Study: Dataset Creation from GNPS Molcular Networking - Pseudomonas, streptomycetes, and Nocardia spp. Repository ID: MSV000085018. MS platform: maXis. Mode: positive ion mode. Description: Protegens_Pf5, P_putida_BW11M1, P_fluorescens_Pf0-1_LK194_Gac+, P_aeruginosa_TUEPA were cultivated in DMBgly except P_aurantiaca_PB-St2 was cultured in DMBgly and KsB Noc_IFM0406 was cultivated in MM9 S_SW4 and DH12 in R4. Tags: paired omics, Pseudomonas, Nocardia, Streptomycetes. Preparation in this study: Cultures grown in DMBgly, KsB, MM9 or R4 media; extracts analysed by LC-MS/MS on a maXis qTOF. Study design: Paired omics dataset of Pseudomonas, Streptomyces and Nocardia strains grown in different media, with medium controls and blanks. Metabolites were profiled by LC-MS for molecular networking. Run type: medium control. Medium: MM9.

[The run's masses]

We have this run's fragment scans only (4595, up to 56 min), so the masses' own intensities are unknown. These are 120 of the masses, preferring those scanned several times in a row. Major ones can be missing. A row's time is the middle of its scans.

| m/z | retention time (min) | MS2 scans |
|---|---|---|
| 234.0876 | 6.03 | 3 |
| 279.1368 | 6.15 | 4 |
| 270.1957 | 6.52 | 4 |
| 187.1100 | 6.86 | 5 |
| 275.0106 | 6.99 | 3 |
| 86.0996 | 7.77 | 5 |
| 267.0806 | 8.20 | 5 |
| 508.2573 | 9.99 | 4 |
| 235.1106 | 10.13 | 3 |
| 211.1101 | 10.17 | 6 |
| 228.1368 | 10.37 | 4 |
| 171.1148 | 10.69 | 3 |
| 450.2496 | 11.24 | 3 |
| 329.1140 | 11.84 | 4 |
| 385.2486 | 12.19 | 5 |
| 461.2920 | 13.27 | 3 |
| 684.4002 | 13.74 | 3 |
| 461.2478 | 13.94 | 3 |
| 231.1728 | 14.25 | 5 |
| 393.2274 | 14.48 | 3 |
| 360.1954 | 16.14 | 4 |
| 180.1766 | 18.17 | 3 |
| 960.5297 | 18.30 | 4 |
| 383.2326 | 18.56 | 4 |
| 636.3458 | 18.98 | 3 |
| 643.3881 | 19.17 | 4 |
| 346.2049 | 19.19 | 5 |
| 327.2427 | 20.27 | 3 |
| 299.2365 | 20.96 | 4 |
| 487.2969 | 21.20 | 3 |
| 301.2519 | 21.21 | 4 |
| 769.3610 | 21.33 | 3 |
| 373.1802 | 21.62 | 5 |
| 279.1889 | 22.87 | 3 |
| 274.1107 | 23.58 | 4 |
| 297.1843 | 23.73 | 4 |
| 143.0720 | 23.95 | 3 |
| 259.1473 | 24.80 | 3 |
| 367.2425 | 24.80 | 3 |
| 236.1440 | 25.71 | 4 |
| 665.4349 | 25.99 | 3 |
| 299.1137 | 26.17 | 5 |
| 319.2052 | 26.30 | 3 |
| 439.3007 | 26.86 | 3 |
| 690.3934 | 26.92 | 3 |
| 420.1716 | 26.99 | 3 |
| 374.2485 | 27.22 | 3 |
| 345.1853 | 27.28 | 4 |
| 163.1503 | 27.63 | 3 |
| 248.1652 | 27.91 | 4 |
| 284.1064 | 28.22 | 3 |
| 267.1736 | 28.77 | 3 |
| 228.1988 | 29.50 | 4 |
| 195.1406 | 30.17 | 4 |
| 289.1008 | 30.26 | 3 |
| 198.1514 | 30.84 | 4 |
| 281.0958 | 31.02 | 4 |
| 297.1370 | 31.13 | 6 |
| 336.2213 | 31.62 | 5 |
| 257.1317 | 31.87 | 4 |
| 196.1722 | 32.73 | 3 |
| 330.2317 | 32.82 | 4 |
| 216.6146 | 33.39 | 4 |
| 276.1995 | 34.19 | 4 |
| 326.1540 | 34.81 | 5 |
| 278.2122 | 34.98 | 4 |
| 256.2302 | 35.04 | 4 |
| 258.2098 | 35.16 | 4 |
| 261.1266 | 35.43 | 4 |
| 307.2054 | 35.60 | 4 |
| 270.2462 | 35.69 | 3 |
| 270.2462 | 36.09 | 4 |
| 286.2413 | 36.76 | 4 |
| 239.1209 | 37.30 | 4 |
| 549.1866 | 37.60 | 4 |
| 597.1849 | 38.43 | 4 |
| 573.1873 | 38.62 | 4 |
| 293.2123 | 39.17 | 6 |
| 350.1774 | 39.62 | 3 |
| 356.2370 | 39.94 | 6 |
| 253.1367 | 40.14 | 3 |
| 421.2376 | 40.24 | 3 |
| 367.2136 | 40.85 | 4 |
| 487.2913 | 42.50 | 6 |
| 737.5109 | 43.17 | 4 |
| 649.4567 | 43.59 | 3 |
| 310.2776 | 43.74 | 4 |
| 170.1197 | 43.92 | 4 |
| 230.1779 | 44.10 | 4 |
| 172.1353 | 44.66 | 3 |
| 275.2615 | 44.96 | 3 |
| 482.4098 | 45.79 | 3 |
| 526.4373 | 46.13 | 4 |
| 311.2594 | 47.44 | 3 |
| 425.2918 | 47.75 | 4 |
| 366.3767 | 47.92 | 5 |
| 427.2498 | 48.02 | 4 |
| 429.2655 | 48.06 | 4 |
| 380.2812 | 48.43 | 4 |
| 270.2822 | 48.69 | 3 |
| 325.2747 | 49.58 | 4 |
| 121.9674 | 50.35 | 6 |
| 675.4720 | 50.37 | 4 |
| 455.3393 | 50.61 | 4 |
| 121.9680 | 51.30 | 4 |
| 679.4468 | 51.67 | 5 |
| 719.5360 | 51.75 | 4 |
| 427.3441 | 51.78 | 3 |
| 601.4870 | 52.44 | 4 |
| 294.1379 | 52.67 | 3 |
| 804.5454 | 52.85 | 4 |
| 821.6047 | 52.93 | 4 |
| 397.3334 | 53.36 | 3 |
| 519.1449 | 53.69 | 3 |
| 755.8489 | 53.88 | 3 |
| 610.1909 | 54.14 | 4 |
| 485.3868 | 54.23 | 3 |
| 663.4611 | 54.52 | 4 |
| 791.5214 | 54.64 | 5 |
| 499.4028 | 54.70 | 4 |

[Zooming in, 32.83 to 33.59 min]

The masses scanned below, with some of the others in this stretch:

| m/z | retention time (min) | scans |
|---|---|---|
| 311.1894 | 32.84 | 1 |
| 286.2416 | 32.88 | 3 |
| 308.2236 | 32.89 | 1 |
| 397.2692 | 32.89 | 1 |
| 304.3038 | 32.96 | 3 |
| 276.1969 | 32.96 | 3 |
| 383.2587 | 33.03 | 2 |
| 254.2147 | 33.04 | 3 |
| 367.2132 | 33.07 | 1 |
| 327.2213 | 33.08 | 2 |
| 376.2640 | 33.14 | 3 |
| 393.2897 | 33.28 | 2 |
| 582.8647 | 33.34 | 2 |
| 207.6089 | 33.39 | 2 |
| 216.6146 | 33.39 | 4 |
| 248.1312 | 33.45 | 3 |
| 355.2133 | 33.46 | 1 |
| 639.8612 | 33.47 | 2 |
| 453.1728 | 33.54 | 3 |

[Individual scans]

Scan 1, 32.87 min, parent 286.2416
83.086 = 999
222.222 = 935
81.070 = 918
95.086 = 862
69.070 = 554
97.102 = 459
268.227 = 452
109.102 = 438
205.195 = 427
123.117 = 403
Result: Likely formula C16H31NO3 ([M+H]+, ion C16H32NO3+).
Fragment ions: 69.070 C5H9+ | 81.070 C6H9+ | 83.086 C6H11+ | 95.086 C7H11+ | 97.102 C7H13+ | 109.102 C8H13+ | 123.117 C9H15+ | 205.195 C15H25+ | 222.222 C15H28N+ | 268.227 C16H30NO2+

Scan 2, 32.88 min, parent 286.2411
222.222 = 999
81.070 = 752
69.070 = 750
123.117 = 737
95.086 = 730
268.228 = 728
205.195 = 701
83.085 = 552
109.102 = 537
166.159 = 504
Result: Composition C16H32NO3+; not identified further.
Fragment ions: 69.070 C5H9+ | 81.070 C6H9+ | 83.085 C6H11+ | 95.086 C7H11+ | 109.102 C8H13+ | 123.117 C9H15+ | 166.159 C11H20N+ | 205.195 C15H25+ | 222.222 C15H28N+ | 268.228 C16H30NO2+

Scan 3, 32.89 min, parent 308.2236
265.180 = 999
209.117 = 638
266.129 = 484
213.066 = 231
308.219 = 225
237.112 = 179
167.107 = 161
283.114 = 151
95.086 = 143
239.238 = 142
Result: Appears at about the same time as scan 1, and the two masses fit one molecule, C16H31NO3, as [M+H]+ there and [M+Na]+ here. So this ion is probably C16H31NNaO3+.

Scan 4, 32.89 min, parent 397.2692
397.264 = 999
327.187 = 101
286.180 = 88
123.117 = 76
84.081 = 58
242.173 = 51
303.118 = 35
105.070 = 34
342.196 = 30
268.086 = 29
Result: By mass alone: 123.117 C9H15+, 105.070 C8H9+, 84.081 C5H10N+. Often a marker: 84.081 (lysine or pipecolate immonium); isomers are possible.

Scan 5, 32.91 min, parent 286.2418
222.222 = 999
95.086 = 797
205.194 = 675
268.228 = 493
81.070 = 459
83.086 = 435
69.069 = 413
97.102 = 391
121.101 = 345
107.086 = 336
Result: [M+H]+ of C16H31NO3; a weak lead is Gly-C14:0, CCCCCCCCCCCCCC(=O)NCC(=O)O or something close to it.
Fragment ions: 69.069 C5H9+ | 81.070 C6H9+ | 83.086 C6H11+ | 95.086 C7H11+ | 97.102 C7H13+ | 107.086 C8H11+ | 121.101 C9H13+ | 222.222 C15H28N+ | 268.228 C16H30NO2+

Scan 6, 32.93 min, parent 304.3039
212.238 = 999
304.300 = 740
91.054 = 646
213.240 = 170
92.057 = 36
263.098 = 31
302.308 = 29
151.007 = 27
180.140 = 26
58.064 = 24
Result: Benzododecinium, CCCCCCCCCCCC[N+](C)(C)Cc1ccccc1 or a close isomer (C21H38N, [M]+).
Fragment ions: 91.054 C7H7+ | 212.238 C14H30N+ | 304.300 precursor

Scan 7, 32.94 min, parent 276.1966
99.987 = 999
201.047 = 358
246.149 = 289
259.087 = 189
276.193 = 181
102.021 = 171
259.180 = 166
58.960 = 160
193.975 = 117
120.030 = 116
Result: Composition C15H27NNaO2+; not identified further. This ion alone may not settle the call. Much of the strong signal is not assigned to this ion.

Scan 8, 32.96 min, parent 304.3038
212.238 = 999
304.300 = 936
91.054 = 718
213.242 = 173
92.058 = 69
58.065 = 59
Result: Benzododecinium, CCCCCCCCCCCC[N+](C)(C)Cc1ccccc1 or a close isomer (C21H38N, [M]+).
Fragment ions: 58.065 C3H8N+ | 91.054 C7H7+ | 212.238 C14H30N+ | 304.300 precursor

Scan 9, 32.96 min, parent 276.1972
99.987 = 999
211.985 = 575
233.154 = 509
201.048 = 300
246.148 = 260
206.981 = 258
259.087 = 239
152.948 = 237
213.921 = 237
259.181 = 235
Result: Ion formula probably C15H27NNaO2+. This ion alone may not settle the call. Much of the strong signal is not assigned to this ion.

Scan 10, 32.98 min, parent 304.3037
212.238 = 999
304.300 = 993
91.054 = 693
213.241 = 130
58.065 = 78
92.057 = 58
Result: Benzododecinium, CCCCCCCCCCCC[N+](C)(C)Cc1ccccc1 or a close isomer (C21H38N, [M]+). Likely class: Benzene and substituted derivatives.
Fragment ions: 58.065 C3H8N+ | 91.054 C7H7+ | 212.238 C14H30N+ | 304.300 precursor

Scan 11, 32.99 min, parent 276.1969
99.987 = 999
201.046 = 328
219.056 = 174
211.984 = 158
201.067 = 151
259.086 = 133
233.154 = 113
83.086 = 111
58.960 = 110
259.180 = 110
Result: Ion formula probably C15H27NNaO2+. This ion alone may not settle the call. Much of the strong signal is not assigned to this ion.

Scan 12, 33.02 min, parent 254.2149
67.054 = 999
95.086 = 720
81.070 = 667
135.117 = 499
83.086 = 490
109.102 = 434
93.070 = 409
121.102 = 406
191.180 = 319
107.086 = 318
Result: Composition C15H28NO2+; not identified further.
Fragment ions: 67.054 C5H7+ | 81.070 C6H9+ | 83.086 C6H11+ | 93.070 C7H9+ | 95.086 C7H11+ | 107.086 C8H11+ | 109.102 C8H13+ | 121.102 C9H13+ | 135.117 C10H15+ | 191.180 C14H23+

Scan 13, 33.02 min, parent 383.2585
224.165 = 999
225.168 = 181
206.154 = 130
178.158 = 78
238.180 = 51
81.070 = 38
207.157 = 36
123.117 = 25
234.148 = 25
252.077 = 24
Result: Ranked ion formulas (unconfirmed): C20H35N2O5+ 0.14.

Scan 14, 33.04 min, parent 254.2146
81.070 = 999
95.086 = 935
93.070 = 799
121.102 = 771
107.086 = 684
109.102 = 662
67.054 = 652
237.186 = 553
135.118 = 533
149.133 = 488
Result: Composition C15H28NO2+; not identified further.
Fragment ions: 67.054 C5H7+ | 81.070 C6H9+ | 93.070 C7H9+ | 95.086 C7H11+ | 107.086 C8H11+ | 109.102 C8H13+ | 121.102 C9H13+ | 135.118 C10H15+ | 149.133 C11H17+ | 237.186 C15H25O2+

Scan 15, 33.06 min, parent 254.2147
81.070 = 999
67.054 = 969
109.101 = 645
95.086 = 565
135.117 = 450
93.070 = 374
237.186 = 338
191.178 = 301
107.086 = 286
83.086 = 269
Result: Composition C15H28NO2+; not identified further.
Fragment ions: 67.054 C5H7+ | 81.070 C6H9+ | 83.086 C6H11+ | 93.070 C7H9+ | 95.086 C7H11+ | 107.086 C8H11+ | 109.101 C8H13+ | 135.117 C10H15+ | 237.186 C15H25O2+

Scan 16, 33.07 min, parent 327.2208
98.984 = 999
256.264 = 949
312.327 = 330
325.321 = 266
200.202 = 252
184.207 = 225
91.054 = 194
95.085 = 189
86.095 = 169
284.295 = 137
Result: By mass alone: 95.085 C7H11+, 91.054 C7H7+. Often a marker: 91.054 (benzyl or tropylium); isomers are possible.

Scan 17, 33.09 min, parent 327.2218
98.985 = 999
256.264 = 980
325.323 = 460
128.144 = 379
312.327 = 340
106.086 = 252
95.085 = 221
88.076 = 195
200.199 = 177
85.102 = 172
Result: By mass alone: 128.144 C8H18N+, 106.086 C4H12NO2+.

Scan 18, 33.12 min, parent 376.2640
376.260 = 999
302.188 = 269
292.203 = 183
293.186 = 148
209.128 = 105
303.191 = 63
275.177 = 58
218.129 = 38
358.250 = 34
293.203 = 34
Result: [M+H]+ of C21H33N3O3; best candidate, uncertain: CC(C)(C)C(=O)Nc1cc(NC(=O)C(C)(C)C)cc(NC(=O)C(C)(C)C)c1. Likely class: Benzene and substituted derivatives.
Fragment ions: 209.128 C11H17N2O2+ | 218.129 C12H16N3O+ | 292.203 C16H26N3O2+ | 293.186 C16H25N2O3+ | 358.250 C21H32N3O2+ | 376.260 precursor
Possible structures for C21H33N3O3 [M+H]+ (probability): CC(C)(C)C(=O)Nc1cc(NC(=O)C(C)(C)C)cc(NC(=O)C(C)(C)C)c1 67% | none of these 33%

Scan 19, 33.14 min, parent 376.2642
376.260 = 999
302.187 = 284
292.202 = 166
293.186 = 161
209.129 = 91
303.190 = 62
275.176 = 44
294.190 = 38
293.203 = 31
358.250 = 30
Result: [M+H]+ of C21H33N3O3, probably CC(C)(C)C(=O)Nc1cc(NC(=O)C(C)(C)C)cc(NC(=O)C(C)(C)C)c1.
Fragment ions: 209.129 C11H17N2O2+ | 275.176 C16H23N2O2+ from *c1cc(NC(=O)C(C)(C)C)cc(NC(=O)C(C)(C)C)c1 | 292.202 C16H26N3O2+ from *Nc1cc(NC(=O)C(C)(C)C)cc(NC(=O)C(C)(C)C)c1 | 293.186 C16H25N2O3+ | 302.187 C17H24N3O2+ | 358.250 C21H32N3O2+ | 376.260 precursor
Possible structures for C21H33N3O3 [M+H]+ (probability): CC(C)(C)C(=O)Nc1cc(NC(=O)C(C)(C)C)cc(NC(=O)C(C)(C)C)c1 75% | none of these 25%

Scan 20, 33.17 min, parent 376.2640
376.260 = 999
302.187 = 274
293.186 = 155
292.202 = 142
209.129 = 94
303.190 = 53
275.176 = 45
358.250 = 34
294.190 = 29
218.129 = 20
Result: [M+H]+ of C21H33N3O3, probably CC(C)(C)C(=O)Nc1cc(NC(=O)C(C)(C)C)cc(NC(=O)C(C)(C)C)c1.
Fragment ions: 209.129 C11H17N2O2+ | 218.129 C12H16N3O+ | 275.176 C16H23N2O2+ from *c1cc(NC(=O)C(C)(C)C)cc(NC(=O)C(C)(C)C)c1 | 292.202 C16H26N3O2+ from *Nc1cc(NC(=O)C(C)(C)C)cc(NC(=O)C(C)(C)C)c1 | 293.186 C16H25N2O3+ | 302.187 C17H24N3O2+ | 358.250 C21H32N3O2+ | 376.260 precursor
Possible structures for C21H33N3O3 [M+H]+ (probability): CC(C)(C)C(=O)Nc1cc(NC(=O)C(C)(C)C)cc(NC(=O)C(C)(C)C)c1 75% | none of these 25%

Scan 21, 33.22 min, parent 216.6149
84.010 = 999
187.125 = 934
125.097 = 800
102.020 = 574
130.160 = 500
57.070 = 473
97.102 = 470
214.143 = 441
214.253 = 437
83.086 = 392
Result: No confident match or formula.

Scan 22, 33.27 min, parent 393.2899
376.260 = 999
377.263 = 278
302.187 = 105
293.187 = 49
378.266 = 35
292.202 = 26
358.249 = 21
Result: [M+NH4]+ of C21H33N3O3; best candidate, uncertain: CC(C)(C)C(=O)Nc1cc(NC(=O)C(C)(C)C)cc(NC(=O)C(C)(C)C)c1.
Fragment ions: 293.187 C16H25N2O3+ | 302.187 C19H26O3+• | 376.260 C21H34N3O3+
Possible structures for C21H33N3O3 [M+NH4]+ (probability): CC(C)(C)C(=O)Nc1cc(NC(=O)C(C)(C)C)cc(NC(=O)C(C)(C)C)c1 67% | N-[3,5-bis(2-methylbutanoylamino)phenyl]-2-methylbutanamide, CCC(C)C(=O)Nc1cc(NC(=O)C(C)CC)cc(NC(=O)C(C)CC)c1 5% | none of these 28%

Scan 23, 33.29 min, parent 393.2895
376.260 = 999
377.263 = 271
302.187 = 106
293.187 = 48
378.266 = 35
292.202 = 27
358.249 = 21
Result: [M+NH4]+ of C21H33N3O3; best candidate, uncertain: CC(C)(C)C(=O)Nc1cc(NC(=O)C(C)(C)C)cc(NC(=O)C(C)(C)C)c1.
Fragment ions: 293.187 C16H25N2O3+ | 302.187 C19H26O3+• | 376.260 C21H34N3O3+
Possible structures for C21H33N3O3 [M+NH4]+ (probability): CC(C)(C)C(=O)Nc1cc(NC(=O)C(C)(C)C)cc(NC(=O)C(C)(C)C)c1 67% | N-[3,5-bis(2-methylbutanoylamino)phenyl]-2-methylbutanamide, CCC(C)C(=O)Nc1cc(NC(=O)C(C)CC)cc(NC(=O)C(C)CC)c1 5% | none of these 28%

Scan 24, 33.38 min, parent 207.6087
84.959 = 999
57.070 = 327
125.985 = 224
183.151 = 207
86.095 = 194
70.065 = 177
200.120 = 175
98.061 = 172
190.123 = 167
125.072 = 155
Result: Not annotated.

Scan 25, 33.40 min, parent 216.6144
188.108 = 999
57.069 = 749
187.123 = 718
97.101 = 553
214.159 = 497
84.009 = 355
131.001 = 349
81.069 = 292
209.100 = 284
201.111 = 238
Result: Unassigned.

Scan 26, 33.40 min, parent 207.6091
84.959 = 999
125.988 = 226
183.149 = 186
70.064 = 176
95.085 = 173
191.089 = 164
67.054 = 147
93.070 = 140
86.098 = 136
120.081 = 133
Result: No annotation.

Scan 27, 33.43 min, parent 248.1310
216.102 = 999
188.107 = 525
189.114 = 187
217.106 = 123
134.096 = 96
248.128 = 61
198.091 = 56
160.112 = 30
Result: Likely formula C14H17NO3 ([M+H]+, ion C14H18NO3+).
Fragment ions: 134.096 C9H12N+ | 188.107 C12H14NO+ | 189.114 C12H15NO+• | 198.091 C13H12NO+ | 216.102 C13H14NO2+ | 248.128 precursor

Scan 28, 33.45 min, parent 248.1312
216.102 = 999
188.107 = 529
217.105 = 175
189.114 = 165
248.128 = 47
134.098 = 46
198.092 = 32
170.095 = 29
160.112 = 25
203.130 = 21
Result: Likely formula C14H17NO3 ([M+H]+, ion C14H18NO3+).
Fragment ions: 188.107 C12H14NO+ | 216.102 C13H14NO2+ | 248.128 precursor

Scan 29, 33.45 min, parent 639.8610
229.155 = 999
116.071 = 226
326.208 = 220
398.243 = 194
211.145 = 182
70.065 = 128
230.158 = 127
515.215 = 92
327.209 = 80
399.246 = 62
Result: By mass alone: 116.071 C5H10NO2+, 70.065 C4H8N+.

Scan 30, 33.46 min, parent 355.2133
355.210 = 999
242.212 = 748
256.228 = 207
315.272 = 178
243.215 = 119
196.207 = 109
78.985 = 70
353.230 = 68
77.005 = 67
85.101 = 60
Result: By mass alone: 85.101 C6H13+.

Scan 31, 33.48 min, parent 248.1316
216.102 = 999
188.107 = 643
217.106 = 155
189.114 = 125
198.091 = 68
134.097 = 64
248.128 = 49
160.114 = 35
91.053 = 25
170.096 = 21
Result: Likely formula C14H17NO3 ([M+H]+, ion C14H18NO3+).
Fragment ions: 134.097 C9H12N+ | 188.107 C12H14NO+ | 198.091 C13H12NO+ | 216.102 C13H14NO2+ | 248.128 precursor

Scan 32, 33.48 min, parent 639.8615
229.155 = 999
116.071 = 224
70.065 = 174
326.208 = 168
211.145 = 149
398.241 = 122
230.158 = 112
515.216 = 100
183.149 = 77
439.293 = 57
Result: By mass alone: 116.071 C5H10NO2+, 70.065 C4H8N+. Often a marker: 70.065 (proline immonium); isomers are possible.

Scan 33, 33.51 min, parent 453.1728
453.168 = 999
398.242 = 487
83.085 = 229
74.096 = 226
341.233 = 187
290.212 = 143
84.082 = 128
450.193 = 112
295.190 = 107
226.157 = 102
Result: By mass alone: 83.085 C6H11+, 74.096 C4H12N+.

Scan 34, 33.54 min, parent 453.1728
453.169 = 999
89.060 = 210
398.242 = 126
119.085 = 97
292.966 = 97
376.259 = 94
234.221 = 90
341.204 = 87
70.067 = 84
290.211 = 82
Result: By mass alone: 89.060 C4H9O2+. Often a marker: 89.060 (polyethylene glycol unit); isomers are possible.

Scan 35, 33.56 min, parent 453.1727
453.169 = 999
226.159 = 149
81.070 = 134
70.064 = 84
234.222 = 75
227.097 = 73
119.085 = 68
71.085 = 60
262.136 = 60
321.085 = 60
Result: By mass alone: 81.070 C6H9+, 71.085 C5H11+.

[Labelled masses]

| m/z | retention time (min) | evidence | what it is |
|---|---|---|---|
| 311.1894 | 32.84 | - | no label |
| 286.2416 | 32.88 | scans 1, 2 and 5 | tentatively Gly-C14:0 or an isomer, C16H31NO3 [M+H]+ |
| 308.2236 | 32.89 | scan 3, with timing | probably [M+Na]+ of the molecule that gives 286.2416 (tentatively Gly-C14:0 or an isomer) |
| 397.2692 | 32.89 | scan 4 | no label |
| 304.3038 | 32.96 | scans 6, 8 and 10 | Benzododecinium or an isomer, C21H38N [M]+, usually a lab contaminant |
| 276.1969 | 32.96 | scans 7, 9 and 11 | probably C15H27NNaO2+ (the spectrum may be mixed) |
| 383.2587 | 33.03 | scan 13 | no label |
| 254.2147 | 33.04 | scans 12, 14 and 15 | C15H28NO2+ |
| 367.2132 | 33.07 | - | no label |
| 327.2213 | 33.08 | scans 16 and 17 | no label |
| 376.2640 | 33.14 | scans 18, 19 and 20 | likely CC(C)(C)C(=O)Nc1cc(NC(=O)C(C)(C)C)cc(NC(=O)C(C)(C)C)c1, C21H33N3O3 [M+H]+, usually a lab contaminant |
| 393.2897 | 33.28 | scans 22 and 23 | tentatively CC(C)(C)C(=O)Nc1cc(NC(=O)C(C)(C)C)cc(NC(=O)C(C)(C)C)c1, C21H33N3O3 [M+NH4]+, usually a lab contaminant |
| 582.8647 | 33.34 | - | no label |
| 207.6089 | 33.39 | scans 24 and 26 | no label |
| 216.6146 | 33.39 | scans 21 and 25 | no label |
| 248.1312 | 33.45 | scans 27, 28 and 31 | probably C14H17NO3 [M+H]+ |
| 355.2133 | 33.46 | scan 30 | no label |
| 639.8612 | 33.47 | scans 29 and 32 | no label |
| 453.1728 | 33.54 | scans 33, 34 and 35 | no label |

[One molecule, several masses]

- At 32.88 min, 2 masses probably come from one molecule, tentatively Gly-C14:0 or an isomer (C16H31NO3): 286.2416 [M+H]+ and 308.2236 [M+Na]+.